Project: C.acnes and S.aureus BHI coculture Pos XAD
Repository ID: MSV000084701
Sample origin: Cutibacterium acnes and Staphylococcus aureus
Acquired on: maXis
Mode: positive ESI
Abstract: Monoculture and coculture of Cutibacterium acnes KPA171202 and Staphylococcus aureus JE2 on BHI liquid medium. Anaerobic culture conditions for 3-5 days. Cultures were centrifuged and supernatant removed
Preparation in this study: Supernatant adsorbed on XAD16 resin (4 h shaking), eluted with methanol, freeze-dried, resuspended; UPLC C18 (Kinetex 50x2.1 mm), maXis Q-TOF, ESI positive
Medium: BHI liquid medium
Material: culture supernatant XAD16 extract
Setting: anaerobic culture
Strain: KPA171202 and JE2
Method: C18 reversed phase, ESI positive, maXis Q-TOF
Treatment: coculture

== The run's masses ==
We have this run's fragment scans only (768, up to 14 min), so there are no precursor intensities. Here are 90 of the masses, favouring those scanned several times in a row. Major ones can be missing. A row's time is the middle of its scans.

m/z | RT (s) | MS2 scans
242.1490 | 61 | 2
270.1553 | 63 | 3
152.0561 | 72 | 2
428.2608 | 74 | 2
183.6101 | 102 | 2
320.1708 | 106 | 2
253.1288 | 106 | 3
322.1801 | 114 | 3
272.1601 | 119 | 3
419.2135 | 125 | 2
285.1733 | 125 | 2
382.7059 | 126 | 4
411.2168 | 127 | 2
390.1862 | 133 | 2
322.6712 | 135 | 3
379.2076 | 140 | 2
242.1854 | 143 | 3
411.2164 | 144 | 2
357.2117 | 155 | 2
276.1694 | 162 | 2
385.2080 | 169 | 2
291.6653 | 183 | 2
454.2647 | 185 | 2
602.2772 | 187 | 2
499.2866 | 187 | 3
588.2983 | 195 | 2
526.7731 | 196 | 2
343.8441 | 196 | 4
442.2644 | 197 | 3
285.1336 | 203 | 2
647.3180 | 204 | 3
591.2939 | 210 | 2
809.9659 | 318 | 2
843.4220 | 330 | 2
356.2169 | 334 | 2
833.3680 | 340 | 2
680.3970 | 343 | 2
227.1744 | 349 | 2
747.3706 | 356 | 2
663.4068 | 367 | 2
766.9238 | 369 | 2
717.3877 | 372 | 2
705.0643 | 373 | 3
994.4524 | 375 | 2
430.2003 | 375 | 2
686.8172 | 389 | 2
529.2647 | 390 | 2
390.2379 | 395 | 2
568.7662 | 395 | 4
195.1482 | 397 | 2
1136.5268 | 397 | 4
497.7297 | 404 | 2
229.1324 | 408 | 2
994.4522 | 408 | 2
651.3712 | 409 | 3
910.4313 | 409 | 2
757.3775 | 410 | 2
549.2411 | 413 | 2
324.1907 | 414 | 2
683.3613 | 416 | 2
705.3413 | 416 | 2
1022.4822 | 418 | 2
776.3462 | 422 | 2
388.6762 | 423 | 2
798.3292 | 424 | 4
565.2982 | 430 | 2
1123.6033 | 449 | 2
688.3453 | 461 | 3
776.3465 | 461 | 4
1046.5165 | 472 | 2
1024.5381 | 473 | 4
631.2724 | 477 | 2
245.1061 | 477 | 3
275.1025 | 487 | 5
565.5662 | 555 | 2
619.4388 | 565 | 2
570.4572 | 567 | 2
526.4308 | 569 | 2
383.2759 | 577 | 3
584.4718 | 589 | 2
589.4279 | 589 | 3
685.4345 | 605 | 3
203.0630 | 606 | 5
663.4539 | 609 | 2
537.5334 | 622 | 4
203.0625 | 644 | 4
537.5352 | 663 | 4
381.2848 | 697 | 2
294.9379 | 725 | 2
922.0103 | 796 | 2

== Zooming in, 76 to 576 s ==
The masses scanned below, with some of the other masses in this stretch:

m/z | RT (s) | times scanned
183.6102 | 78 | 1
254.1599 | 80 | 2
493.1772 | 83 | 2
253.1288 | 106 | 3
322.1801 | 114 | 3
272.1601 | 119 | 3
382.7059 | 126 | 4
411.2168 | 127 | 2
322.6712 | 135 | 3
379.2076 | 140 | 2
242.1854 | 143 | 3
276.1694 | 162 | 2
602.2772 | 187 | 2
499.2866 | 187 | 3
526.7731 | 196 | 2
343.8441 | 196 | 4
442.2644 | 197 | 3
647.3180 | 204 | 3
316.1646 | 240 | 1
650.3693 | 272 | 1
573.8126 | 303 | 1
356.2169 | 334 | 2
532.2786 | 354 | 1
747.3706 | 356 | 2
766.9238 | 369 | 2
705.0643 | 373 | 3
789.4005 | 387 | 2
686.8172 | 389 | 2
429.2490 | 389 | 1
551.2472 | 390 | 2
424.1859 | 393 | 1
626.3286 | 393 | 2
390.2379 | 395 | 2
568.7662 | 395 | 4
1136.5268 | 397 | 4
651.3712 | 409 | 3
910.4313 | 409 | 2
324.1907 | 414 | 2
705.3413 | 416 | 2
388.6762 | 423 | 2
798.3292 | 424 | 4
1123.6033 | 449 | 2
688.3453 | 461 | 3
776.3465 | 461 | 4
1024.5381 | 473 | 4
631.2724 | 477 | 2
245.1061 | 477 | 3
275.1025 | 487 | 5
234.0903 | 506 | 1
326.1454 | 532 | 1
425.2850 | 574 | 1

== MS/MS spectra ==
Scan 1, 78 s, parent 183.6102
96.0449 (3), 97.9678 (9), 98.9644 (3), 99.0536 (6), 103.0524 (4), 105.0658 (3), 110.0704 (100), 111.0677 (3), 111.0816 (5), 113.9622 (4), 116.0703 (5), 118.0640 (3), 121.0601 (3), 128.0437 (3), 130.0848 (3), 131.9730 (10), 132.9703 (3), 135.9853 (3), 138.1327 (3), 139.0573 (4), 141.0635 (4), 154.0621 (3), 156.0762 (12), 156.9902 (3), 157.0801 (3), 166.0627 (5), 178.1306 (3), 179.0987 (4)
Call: No confident match or formula.

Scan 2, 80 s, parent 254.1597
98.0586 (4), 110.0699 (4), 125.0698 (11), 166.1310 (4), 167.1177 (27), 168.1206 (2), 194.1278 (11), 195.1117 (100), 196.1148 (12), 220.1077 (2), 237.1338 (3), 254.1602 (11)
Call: [M+H]+ of C11H19N5O2; a weak lead is Verpacamide A, NC(N)=NCCCC1NC(=O)C2CCCN2C1=O or something close to it. Likely class: Carboxylic acids and derivatives.
Annotated peaks:
  125.0698 C6H9N2O+
  167.1177 C9H15N2O+ loss of C2H5N3O
  194.1278 C10H16N3O+ loss of CH4N2O
  195.1117 C10H15N2O2+ loss of CH5N3
  254.1602 C11H20N5O2+ precursor

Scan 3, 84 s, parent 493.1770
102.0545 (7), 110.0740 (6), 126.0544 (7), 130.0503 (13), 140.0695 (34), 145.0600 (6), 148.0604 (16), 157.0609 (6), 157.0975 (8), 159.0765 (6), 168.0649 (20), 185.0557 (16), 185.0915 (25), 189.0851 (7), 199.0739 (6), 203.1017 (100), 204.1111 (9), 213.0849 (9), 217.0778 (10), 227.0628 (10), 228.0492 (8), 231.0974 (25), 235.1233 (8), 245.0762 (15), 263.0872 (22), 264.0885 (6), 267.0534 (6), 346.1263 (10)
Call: C18H29N4O12+; most likely C18H28N4O12 as [M+H]+. No structure assigned.
Possible structures for C18H28N4O12 [M+H]+ (probability):
  0.12 CC(O)C(N)C(=O)NC(CCC(=O)O)C(=O)NC(CC(=O)O)C(=O)NC(CCC(=O)O)C(=O)O (in silico)
  0.88 not listed
Annotated peaks:
  102.0545 C4H8NO2+
  126.0544 C6H8NO2+
  130.0503 C5H8NO3+
  140.0695 C7H10NO2+
  145.0600 C5H9N2O3+
  148.0604 C5H10NO4+
  157.0609 C6H9N2O3+
  157.0975 C7H13N2O2+
  159.0765 C6H11N2O3+
  168.0649 C8H10NO3+
  185.0557 C7H9N2O4+
  185.0915 C8H13N2O3+
  189.0851 C7H13N2O4+
  199.0739 C13H11O2+
  203.1017 C8H15N2O4+
  204.1111 C11H14N3O+
  213.0849 C9H13N2O4+
  228.0492 C9H10NO6+
  231.0974 C9H15N2O5+
  235.1233 C16H15N2+
  245.0762 C9H13N2O6+
  263.0872 C9H15N2O7+

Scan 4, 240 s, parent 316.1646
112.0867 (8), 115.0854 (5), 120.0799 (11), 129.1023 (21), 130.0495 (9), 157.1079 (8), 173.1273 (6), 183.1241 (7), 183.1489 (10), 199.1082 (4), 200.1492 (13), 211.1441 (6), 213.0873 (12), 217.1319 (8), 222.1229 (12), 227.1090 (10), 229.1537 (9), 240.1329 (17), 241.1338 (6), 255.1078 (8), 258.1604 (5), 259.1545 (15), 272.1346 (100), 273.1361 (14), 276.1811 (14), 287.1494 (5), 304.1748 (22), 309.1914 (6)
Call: Small ions: 130.0495 C5H8NO3+, 129.1023 C6H13N2O+, 120.0799 C8H10N+.

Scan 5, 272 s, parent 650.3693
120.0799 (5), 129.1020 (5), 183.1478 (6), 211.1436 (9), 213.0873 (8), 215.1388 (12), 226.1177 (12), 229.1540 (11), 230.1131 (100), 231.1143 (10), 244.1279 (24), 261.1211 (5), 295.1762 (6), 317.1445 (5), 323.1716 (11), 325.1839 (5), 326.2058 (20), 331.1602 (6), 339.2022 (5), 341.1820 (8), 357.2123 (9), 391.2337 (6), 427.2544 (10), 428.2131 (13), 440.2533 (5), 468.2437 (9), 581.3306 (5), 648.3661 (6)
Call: Small ions: 129.1020 C6H13N2O+, 120.0799 C8H10N+.

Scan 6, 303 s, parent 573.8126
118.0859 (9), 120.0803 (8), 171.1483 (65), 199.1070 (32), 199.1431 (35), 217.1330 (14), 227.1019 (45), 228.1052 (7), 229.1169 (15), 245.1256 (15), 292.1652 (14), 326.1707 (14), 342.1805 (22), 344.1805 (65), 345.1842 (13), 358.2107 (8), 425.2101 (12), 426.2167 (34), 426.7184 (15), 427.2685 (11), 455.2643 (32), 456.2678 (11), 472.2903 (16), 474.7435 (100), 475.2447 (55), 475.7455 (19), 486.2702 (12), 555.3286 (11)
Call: Small ions: 120.0803 C8H10N+, 118.0859 C5H12NO2+.

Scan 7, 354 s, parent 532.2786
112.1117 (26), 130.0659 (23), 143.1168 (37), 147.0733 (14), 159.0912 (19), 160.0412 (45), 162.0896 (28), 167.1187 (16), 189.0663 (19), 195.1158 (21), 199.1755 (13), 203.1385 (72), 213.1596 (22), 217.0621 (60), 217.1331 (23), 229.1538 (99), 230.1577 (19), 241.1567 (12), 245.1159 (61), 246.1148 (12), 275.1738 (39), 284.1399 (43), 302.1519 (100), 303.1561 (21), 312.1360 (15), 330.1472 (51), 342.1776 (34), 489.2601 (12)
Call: Small ions: 159.0912 C10H11N2+, 112.1117 C7H14N+. Commonly read as 159.0912 (tryptophan immonium), though other structures fit.

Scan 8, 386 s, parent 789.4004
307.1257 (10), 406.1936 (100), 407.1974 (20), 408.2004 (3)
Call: Ion formula probably C36H58N6NaO12+.

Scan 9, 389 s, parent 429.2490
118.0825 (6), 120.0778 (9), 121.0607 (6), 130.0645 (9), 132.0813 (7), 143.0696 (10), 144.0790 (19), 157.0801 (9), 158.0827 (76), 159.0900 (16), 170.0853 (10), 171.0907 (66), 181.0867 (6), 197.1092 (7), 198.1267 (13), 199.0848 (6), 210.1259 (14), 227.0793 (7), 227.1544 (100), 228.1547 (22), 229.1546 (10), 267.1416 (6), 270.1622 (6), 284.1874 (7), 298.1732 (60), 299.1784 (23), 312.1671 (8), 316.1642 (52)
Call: C23H33N4O4+; most likely C23H32N4O4 as [M+H]+. No structure assigned.
Annotated peaks:
  121.0607 C3H9N2O3+
  130.0645 C9H8N+
  143.0696 C7H11O3+
  158.0827 C10H10N2+•
  159.0900 C10H11N2+
  171.0907 C11H11N2+
  198.1267 C14H16N+
  199.0848 C12H11N2O+
  210.1259 C15H16N+
  227.0793 C13H11N2O2+
  227.1544 C15H19N2+
  229.1546 C11H21N2O3+
  298.1732 C14H24N3O4+
  316.1642 C17H22N3O3+

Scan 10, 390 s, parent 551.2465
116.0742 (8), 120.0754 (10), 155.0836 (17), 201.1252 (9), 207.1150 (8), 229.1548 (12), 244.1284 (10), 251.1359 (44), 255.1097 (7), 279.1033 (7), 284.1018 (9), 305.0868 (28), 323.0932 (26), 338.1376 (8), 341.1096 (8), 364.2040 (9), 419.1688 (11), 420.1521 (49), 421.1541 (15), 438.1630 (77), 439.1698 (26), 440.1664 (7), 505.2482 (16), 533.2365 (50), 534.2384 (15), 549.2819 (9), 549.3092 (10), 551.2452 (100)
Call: C27H36N4NaO7+; most likely C27H36N4O7 as [M+Na]+. No structure assigned. A better scan would help confirm this.
Annotated peaks:
  120.0754 C3H10N3O2+
  207.1150 C16H15+
  251.1359 C11H20N2NaO3+
  255.1097 C13H16N2NaO2+
  323.0932 C11H16N4NaO6+
  338.1376 C20H20NO4+
  420.1521 C21H23N3NaO5+
  533.2365 C27H34N4NaO6+ loss of H2O
  551.2452 C27H36N4NaO7+ precursor

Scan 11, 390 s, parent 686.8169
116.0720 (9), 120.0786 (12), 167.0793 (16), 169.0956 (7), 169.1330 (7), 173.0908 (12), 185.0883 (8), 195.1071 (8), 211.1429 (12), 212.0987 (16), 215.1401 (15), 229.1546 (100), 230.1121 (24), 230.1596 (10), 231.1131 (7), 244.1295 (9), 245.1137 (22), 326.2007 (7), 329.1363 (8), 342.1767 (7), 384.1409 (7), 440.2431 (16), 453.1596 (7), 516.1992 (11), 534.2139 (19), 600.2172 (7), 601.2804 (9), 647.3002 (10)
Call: Small ions: 173.0908 C7H13N2O3+.

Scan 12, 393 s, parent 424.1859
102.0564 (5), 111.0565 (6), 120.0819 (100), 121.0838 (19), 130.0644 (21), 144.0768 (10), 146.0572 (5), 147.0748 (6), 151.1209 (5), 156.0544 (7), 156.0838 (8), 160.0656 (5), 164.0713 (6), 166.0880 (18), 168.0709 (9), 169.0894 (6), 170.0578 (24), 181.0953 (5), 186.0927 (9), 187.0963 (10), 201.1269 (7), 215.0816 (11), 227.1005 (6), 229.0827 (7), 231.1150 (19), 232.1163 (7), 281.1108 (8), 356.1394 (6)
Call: Ion formula probably C23H26N3O5+.

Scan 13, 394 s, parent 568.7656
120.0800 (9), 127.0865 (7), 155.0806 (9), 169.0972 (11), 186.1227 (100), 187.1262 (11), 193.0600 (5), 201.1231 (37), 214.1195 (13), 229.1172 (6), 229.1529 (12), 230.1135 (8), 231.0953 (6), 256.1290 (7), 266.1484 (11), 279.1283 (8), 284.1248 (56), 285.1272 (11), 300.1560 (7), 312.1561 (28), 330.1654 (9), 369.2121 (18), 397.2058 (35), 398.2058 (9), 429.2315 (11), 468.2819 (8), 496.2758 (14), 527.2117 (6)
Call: Small ions: 127.0865 C6H11N2O+, 120.0800 C8H10N+.

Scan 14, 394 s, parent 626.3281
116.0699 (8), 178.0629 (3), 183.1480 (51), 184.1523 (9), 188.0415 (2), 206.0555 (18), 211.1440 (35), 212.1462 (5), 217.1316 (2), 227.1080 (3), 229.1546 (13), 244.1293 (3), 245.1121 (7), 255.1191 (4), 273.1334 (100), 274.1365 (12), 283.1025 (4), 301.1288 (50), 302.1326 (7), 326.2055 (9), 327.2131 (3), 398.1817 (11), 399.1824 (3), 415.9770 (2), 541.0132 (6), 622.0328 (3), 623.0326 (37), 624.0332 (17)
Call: C31H44N7O7+; most likely C31H43N7O7 as [M+H]+. No structure assigned.
Annotated peaks:
  116.0699 C5H10NO2+
  183.1480 C10H19N2O+
  206.0555 C9H8N3O3+
  211.1440 C11H19N2O2+
  229.1546 C11H21N2O3+
  283.1025 C11H15N4O5+
  398.1817 C20H24N5O4+

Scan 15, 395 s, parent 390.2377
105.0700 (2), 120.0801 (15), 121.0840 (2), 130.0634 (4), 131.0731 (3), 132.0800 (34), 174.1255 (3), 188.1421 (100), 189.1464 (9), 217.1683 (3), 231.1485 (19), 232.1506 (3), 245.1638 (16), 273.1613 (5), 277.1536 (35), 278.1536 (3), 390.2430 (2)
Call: Ion formula probably C21H32N3O4+.
Annotated peaks:
  120.0801 C8H10N+
  132.0800 C9H10N+
  188.1421 C13H18N+
  231.1485 C14H19N2O+
  245.1638 C15H21N2O+
  277.1536 C15H21N2O3+

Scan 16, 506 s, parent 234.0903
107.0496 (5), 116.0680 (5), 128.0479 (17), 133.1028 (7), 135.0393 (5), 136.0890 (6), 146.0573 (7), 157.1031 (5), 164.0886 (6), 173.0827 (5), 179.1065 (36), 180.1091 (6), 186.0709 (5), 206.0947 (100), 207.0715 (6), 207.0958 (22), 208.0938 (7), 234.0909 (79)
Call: Ion formula probably C16H12NO+. This spectrum alone may not be enough to confirm it.
Annotated peaks:
  107.0496 C7H7O+
  206.0947 C15H12N+ loss of CO
  234.0909 C16H12NO+ precursor

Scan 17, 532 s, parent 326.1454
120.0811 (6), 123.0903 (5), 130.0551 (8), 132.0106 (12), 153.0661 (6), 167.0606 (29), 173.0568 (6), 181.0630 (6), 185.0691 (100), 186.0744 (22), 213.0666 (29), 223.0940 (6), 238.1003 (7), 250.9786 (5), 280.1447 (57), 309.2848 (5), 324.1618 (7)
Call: Small ions: 123.0903 C7H11N2+, 120.0811 C8H10N+.

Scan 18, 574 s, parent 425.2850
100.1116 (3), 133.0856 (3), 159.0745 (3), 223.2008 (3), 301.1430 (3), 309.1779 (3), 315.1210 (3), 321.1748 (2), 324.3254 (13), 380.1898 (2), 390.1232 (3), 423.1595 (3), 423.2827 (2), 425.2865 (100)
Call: Small ions: 133.0856 C6H13O3+, 100.1116 C6H14N+. Commonly read as 133.0856 (polyethylene glycol unit), though other structures fit.

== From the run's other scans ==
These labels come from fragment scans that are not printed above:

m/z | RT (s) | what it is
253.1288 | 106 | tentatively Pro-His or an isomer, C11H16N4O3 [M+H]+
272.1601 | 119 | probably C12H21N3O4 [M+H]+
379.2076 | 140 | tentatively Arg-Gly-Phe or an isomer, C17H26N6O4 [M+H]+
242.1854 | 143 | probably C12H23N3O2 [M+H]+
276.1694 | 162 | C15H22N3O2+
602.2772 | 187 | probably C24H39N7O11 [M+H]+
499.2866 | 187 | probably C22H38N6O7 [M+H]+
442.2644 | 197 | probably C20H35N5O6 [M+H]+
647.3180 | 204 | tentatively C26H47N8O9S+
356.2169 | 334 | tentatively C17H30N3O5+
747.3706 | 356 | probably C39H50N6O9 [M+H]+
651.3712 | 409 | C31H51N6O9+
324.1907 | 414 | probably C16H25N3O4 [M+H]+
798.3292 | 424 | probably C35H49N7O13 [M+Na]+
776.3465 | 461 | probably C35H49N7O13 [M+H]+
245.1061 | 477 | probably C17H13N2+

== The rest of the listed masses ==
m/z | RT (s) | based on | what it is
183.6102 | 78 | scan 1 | unlabelled
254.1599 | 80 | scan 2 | tentatively Verpacamide A or an isomer, C11H19N5O2 [M+H]+
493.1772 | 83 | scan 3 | probably C18H28N4O12 [M+H]+
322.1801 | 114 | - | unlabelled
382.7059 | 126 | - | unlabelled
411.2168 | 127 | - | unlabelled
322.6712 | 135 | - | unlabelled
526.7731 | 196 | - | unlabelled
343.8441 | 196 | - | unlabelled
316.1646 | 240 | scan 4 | unlabelled
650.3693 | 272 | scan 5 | unlabelled
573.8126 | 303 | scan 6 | unlabelled
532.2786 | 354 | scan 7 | unlabelled
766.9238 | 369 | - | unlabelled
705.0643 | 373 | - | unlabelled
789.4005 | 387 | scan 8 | tentatively C36H58N6NaO12+
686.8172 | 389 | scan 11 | unlabelled
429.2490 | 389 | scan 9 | probably C23H32N4O4 [M+H]+
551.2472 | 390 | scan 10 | probably C27H36N4O7 [M+Na]+
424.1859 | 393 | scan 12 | tentatively C23H26N3O5+
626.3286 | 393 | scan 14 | probably C31H43N7O7 [M+H]+
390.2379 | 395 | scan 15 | tentatively C21H32N3O4+
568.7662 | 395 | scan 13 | unlabelled
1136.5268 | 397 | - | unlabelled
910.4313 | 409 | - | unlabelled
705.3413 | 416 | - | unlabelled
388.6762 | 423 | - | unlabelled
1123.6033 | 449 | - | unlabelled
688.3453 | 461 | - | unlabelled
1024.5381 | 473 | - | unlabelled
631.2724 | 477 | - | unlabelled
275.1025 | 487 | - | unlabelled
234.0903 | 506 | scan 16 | tentatively C16H12NO+
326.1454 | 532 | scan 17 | unlabelled
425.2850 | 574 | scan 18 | unlabelled